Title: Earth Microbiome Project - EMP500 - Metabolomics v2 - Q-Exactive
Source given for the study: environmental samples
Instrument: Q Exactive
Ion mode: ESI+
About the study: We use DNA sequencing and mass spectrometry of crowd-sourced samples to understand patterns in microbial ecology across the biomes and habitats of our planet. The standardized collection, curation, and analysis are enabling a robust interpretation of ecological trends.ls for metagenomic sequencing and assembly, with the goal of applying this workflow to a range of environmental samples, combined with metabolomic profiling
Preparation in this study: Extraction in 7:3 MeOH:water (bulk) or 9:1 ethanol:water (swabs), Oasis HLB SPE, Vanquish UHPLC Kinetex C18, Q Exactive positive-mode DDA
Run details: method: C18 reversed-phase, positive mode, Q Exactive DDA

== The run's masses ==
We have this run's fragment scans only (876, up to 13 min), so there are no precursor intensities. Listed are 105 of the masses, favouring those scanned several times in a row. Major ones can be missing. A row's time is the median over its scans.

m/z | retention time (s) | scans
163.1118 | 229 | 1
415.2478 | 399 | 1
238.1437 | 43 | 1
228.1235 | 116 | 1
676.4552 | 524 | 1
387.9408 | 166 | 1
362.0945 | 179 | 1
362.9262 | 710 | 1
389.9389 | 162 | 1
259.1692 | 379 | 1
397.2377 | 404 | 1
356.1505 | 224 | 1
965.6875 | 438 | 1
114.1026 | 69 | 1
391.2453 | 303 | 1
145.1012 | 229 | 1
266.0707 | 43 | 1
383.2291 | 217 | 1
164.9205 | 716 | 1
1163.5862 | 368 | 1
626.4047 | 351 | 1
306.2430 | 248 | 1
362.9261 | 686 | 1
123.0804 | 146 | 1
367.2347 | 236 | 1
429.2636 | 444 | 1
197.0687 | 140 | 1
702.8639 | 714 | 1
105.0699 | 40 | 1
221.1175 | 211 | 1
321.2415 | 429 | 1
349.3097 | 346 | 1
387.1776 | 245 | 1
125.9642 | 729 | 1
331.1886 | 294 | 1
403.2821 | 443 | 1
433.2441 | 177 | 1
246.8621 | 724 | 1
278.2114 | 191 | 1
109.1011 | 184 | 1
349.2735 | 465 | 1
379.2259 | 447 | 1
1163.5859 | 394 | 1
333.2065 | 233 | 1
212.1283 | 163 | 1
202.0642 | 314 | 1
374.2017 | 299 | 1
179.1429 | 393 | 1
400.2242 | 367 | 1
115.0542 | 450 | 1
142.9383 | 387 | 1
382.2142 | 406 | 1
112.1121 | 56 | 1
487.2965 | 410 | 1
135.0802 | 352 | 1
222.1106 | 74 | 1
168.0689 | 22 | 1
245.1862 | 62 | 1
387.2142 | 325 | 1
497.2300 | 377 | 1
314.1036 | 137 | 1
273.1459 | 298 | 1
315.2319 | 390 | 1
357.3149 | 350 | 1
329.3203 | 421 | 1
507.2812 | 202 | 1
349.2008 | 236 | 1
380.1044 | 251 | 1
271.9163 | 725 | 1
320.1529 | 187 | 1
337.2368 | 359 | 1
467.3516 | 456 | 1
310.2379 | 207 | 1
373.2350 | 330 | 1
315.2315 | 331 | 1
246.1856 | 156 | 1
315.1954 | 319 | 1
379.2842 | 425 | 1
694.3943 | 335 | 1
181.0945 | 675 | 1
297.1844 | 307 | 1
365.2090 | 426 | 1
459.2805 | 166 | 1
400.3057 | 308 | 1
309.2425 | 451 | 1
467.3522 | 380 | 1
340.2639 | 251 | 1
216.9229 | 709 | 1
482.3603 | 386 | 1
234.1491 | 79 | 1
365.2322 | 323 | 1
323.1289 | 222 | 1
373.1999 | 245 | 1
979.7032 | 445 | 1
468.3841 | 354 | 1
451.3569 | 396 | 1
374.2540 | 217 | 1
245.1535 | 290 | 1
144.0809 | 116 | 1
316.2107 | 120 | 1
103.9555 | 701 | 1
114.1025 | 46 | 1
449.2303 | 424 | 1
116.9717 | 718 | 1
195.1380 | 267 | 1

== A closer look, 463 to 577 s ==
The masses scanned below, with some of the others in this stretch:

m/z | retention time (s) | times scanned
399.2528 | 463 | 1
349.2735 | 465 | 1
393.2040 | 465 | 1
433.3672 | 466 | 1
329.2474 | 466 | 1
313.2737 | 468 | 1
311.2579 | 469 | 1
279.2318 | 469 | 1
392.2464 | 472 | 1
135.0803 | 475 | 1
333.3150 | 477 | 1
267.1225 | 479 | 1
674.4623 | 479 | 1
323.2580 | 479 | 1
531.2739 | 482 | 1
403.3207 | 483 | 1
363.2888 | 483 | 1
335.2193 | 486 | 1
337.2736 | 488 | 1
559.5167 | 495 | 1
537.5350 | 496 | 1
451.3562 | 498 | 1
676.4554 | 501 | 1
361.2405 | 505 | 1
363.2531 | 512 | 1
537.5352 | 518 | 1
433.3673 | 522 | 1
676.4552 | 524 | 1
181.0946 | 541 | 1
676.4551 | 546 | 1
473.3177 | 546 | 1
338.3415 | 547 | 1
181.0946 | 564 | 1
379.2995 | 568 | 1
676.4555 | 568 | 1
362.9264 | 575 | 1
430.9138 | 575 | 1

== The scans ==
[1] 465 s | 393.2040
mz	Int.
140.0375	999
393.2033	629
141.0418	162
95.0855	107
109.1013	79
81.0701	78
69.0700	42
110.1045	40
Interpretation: Ion formula probably C23H30NaO4+. This ion alone may not settle the call. Much of the strong signal is not assigned to this ion.

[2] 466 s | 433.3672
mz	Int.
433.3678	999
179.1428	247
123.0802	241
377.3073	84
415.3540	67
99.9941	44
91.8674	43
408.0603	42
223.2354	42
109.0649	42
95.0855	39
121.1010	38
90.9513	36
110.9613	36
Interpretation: The ion is C28H49O3+. A better scan would help confirm this. (p = 0.92).
Assigned peaks:
95.0855 C7H11+
109.0649 C7H9O+
121.1010 C9H13+
123.0802 C8H11O+
179.1428 C12H19O+
433.3678 precursor

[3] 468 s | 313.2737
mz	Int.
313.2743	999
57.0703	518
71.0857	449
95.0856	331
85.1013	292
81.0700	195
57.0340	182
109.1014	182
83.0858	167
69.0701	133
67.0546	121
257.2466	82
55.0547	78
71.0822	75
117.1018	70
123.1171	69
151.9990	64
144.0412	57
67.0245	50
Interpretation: Probably MG 16:0, C19H38O4, as [M+H-H2O]+. (p = 0.88).
Assigned peaks:
55.0547 C4H7+
57.0340 C3H5O+
57.0703 C4H9+
67.0546 C5H7+
69.0701 C5H9+
71.0857 C5H11+
81.0700 C6H9+
83.0858 C6H11+
85.1013 C6H13+
95.0856 C7H11+
109.1014 C8H13+
123.1171 C9H15+ loss of C10H22O3
257.2466 C16H33O2+ loss of C3H4O
313.2743 precursor

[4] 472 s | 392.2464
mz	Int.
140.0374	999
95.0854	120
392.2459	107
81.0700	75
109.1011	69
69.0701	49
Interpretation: Ion formula probably C19H38NO5S+. (p = 0.59).
Assigned peaks:
69.0701 C5H9+
81.0700 C6H9+
95.0854 C7H11+
109.1011 C8H13+
140.0374 C3H10NO3S+
392.2459 precursor

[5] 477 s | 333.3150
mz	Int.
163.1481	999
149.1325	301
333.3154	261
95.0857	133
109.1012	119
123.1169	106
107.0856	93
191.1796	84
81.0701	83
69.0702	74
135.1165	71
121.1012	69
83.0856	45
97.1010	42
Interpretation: The ion is C23H41O+. (p = 0.99).
Assigned peaks:
69.0702 C5H9+
81.0701 C6H9+
83.0856 C6H11+
95.0857 C7H11+
97.1010 C7H13+
107.0856 C8H11+
109.1012 C8H13+
121.1012 C9H13+
123.1169 C9H15+
135.1165 C10H15+ loss of C13H26O
149.1325 C11H17+ loss of C12H24O
163.1481 C12H19+ loss of C11H22O
191.1796 C14H23+ loss of C9H18O
333.3154 precursor

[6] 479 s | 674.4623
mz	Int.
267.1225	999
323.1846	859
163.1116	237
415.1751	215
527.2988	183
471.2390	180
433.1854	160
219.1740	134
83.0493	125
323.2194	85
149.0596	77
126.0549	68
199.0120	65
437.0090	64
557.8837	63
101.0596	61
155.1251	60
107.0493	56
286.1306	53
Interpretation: [M+NH4]+ of C39H60O8, probably CC(C)(C)c1cc(CCC(=O)OCC(CO)(CO)COC(=O)CCc2cc(C(C)(C)C)c(O)c(C(C)(C)C)c2)cc(C(C)(C)C)c1O. (p = 0.76).
Ranked candidates for C39H60O8 [M+NH4]+:
CC(C)(C)c1cc(CCC(=O)OCC(CO)(CO)COC(=O)CCc2cc(C(C)(C)C)c(O)c(C(C)(C)C)c2)cc(C(C)(C)C)c1O, p=0.76
something else, p=0.24
Assigned peaks:
83.0493 C5H7O+
101.0596 C5H9O2+
107.0493 C7H7O+ hydroxybenzyl
149.0596 C9H9O2+
163.1116 C11H15O+
219.1740 C15H23O+
267.1225 C14H19O5+
323.1846 C18H27O5+
433.1854 C23H29O8+

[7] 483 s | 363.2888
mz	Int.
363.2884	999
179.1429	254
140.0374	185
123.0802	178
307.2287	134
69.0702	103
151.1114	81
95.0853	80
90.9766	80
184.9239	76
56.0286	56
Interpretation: Tentatively methyl 11-(3,4-dimethyl-5-pentylfuran-2-yl)undec-10-enoate, CCCCCc1oc(C=CCCCCCCCCC(=O)OC)c(C)c1C or a related isomer (C23H38O3, [M+H]+). A better scan would help confirm this. (p = 0.63).
Assigned peaks:
69.0702 C5H9+
95.0853 C7H11+
123.0802 C8H11O+
151.1114 C10H15O+
179.1429 C12H19O+ loss of C11H20O2
363.2884 precursor

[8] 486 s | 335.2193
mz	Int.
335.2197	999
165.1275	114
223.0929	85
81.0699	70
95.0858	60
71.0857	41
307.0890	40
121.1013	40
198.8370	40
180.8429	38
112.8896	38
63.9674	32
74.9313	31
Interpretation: Ion formula probably C18H32NaO4+. (p = 0.66).
Assigned peaks:
71.0857 C5H11+
81.0699 C6H9+
95.0858 C7H11+
121.1013 C9H13+
165.1275 C11H17O+ loss of C7H15NaO3
335.2197 precursor

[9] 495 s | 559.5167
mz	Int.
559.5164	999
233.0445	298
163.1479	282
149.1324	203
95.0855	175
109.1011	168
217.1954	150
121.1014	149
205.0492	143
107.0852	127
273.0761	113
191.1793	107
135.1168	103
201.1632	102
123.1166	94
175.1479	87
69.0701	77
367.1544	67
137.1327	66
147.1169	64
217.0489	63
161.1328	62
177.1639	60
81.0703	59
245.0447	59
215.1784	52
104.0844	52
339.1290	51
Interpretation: The ion is C34H68N2NaO2+. This ion alone may not settle the call. (p = 0.98).
Assigned peaks:
69.0701 C5H9+
81.0703 C6H9+
95.0855 C7H11+
107.0852 C8H11+
109.1011 C8H13+
121.1014 C9H13+
123.1166 C9H15+
135.1168 C10H15+
137.1327 C10H17+
147.1169 C11H15+
149.1324 C11H17+
161.1328 C12H17+
163.1479 C12H19+
175.1479 C13H19+
177.1639 C13H21+
191.1793 C14H23+
201.1632 C15H21+
215.1784 C16H23+
217.1954 C16H25+
559.5164 precursor

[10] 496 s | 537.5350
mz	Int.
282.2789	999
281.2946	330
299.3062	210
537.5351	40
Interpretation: [M+H]+ of C34H68N2O2; probably N-[2-(hexadecanoylamino)ethyl]hexadecanamide, CCCCCCCCCCCCCCCC(=O)NCCNC(=O)CCCCCCCCCCCCCCC or a near isomer. (p = 0.72).
Assigned peaks:
281.2946 C18H37N2+
282.2789 C18H36NO+
299.3062 C18H39N2O+
537.5351 precursor

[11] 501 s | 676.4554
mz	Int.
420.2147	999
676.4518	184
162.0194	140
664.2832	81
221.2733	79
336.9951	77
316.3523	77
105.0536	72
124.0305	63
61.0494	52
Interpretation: Ion formula probably C40H63NNaO6+. This ion alone may not settle the call. (p = 0.52).
Assigned peaks:
105.0536 C4H9O3+
420.2147 C24H31NNaO4+
676.4518 precursor

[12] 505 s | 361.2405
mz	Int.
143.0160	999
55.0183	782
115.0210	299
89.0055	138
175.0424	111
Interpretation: Tentatively methyl 3-(3-dodecoxy-3-oxopropyl)sulfanylpropanoate, CCCCCCCCCCCCOC(=O)CCSCCC(=O)OC or a related isomer (C19H36O4S, [M+H]+). (p = 0.68).
Assigned peaks:
55.0183 C3H3O+
89.0055 C3H5OS+
115.0210 C5H7OS+
143.0160 C6H7O2S+
175.0424 C7H11O3S+ loss of C12H26O

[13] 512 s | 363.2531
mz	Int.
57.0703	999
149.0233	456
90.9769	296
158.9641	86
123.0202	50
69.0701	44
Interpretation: Tentatively Diheptyl phthalate, CCCCCCCOC(=O)c1ccccc1C(=O)OCCCCCCC or a related isomer (C22H34O4, [M+H]+). (p = 0.63).
Assigned peaks:
57.0703 C4H9+
69.0701 C5H9+
149.0233 C8H5O3+

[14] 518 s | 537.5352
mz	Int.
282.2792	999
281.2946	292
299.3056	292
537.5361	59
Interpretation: [M+H]+ of C34H68N2O2; probably N-[2-(hexadecanoylamino)ethyl]hexadecanamide, CCCCCCCCCCCCCCCC(=O)NCCNC(=O)CCCCCCCCCCCCCCC or a near isomer. (p = 0.72).
Assigned peaks:
281.2946 C18H37N2+
282.2792 C18H36NO+
299.3056 C18H39N2O+
537.5361 precursor

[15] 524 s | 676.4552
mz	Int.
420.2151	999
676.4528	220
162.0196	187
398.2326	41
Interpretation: Ion formula probably C40H63NNaO6+. This ion alone may not settle the call. (p = 0.58).
Assigned peaks:
398.2326 C24H32NO4+
420.2151 C24H31NNaO4+
676.4528 precursor

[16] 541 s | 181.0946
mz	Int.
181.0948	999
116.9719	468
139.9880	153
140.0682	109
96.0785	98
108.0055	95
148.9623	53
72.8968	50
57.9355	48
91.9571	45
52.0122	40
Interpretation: Ion formula probably C7H14N2NaO2+.

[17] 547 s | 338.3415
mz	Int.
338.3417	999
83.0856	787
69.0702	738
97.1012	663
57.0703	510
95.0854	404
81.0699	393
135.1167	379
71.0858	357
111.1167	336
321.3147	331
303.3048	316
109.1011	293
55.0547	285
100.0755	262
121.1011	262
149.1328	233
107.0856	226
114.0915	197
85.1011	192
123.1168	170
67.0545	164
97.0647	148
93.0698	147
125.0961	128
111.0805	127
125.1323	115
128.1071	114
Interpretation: C22H44NO+; most likely C22H43NO as [M+H]+. No structure assigned. (p = 0.94).
Assigned peaks:
55.0547 C4H7+
57.0703 C4H9+
67.0545 C5H7+
69.0702 C5H9+
71.0858 C5H11+
81.0699 C6H9+
83.0856 C6H11+
85.1011 C6H13+
93.0698 C7H9+
95.0854 C7H11+
97.0647 C6H9O+
97.1012 C7H13+
100.0755 C5H10NO+
107.0856 C8H11+
109.1011 C8H13+
111.0805 C7H11O+
111.1167 C8H15+
114.0915 C6H12NO+
121.1011 C9H13+
123.1168 C9H15+
125.0961 C8H13O+
125.1323 C9H17+
128.1071 C7H14NO+
135.1167 C10H15+
149.1328 C11H17+
303.3048 C22H39+ loss of H2O + NH3
321.3147 C22H41O+ loss of NH3
338.3417 precursor

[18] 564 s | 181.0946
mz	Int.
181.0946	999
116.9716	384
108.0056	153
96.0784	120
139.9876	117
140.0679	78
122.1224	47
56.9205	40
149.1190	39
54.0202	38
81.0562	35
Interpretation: Ion formula probably C7H14N2NaO2+.

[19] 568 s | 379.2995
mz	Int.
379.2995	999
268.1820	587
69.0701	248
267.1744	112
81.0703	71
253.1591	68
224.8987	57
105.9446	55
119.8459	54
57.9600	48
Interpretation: Ion formula probably C27H39O+. A better scan would help confirm this. (p = 0.78).
Assigned peaks:
69.0701 C5H9+
81.0703 C6H9+
253.1591 C18H21O+ loss of C9H18
267.1744 C19H23O+ loss of C8H16
268.1820 C19H24O+•
379.2995 precursor

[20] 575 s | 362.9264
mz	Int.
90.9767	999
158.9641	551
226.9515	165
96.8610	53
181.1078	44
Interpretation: Reads as salt cluster ion. (p = 0.94)

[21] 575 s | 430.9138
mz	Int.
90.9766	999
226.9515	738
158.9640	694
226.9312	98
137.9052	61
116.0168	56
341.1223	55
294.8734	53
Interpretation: Reads as salt cluster ion. (p = 0.84)

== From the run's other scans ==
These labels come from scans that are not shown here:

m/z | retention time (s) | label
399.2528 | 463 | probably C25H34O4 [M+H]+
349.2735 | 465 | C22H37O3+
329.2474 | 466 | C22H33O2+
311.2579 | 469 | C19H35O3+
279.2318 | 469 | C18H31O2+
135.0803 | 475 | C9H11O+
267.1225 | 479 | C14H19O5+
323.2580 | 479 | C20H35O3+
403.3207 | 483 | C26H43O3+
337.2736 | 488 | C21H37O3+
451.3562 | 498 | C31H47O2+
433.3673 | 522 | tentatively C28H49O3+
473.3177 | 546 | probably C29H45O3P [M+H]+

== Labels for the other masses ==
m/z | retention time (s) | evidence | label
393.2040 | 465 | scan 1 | tentatively C23H30NaO4+ (the spectrum may be mixed)
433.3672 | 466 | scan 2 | probably C28H49O3+
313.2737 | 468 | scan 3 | likely MG 16:0, C19H38O4 [M+H-H2O]+
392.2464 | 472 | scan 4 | tentatively C19H38NO5S+
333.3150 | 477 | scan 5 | C23H41O+
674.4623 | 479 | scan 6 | likely CC(C)(C)c1cc(CCC(=O)OCC(CO)(CO)COC(=O)CCc2cc(C(C)(C)C)c(O)c(C(C)(C)C)c2)cc(C(C)(C)C)c1O, C39H60O8 [M+NH4]+, usually a lab contaminant
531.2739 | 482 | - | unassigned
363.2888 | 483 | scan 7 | tentatively methyl 11-(3,4-dimethyl-5-pentylfuran-2-yl)undec-10-enoate or an isomer, C23H38O3 [M+H]+
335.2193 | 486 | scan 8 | tentatively C18H32NaO4+
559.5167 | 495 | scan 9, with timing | probably [M+Na]+ of the molecule that gives 537.5350 (likely N-[2-(hexadecanoylamino)ethyl]hexadecanamide or an isomer), usually a lab contaminant
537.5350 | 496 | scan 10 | likely N-[2-(hexadecanoylamino)ethyl]hexadecanamide or an isomer, C34H68N2O2 [M+H]+, usually a lab contaminant
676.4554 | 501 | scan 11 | tentatively C40H63NNaO6+
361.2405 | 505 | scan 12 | tentatively methyl 3-(3-dodecoxy-3-oxopropyl)sulfanylpropanoate or an isomer, C19H36O4S [M+H]+, usually a lab contaminant
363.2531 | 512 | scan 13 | tentatively Diheptyl phthalate or an isomer, C22H34O4 [M+H]+, usually a lab contaminant
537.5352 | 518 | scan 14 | likely N-[2-(hexadecanoylamino)ethyl]hexadecanamide or an isomer, C34H68N2O2 [M+H]+, usually a lab contaminant
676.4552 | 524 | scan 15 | tentatively C40H63NNaO6+
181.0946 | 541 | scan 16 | tentatively C7H14N2NaO2+
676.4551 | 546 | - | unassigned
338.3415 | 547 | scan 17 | probably C22H43NO [M+H]+
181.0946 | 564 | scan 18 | tentatively C7H14N2NaO2+
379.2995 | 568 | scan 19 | tentatively C27H39O+
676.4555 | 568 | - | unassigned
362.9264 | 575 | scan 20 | probably a salt cluster ion
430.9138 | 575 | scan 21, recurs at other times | probably a salt cluster ion (perhaps background, or a peak's tail)

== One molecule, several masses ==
- At 496 s, 2 masses probably come from one molecule, likely N-[2-(hexadecanoylamino)ethyl]hexadecanamide or an isomer (C34H68N2O2), usually a lab contaminant: 537.5350 [M+H]+ and 559.5167 [M+Na]+.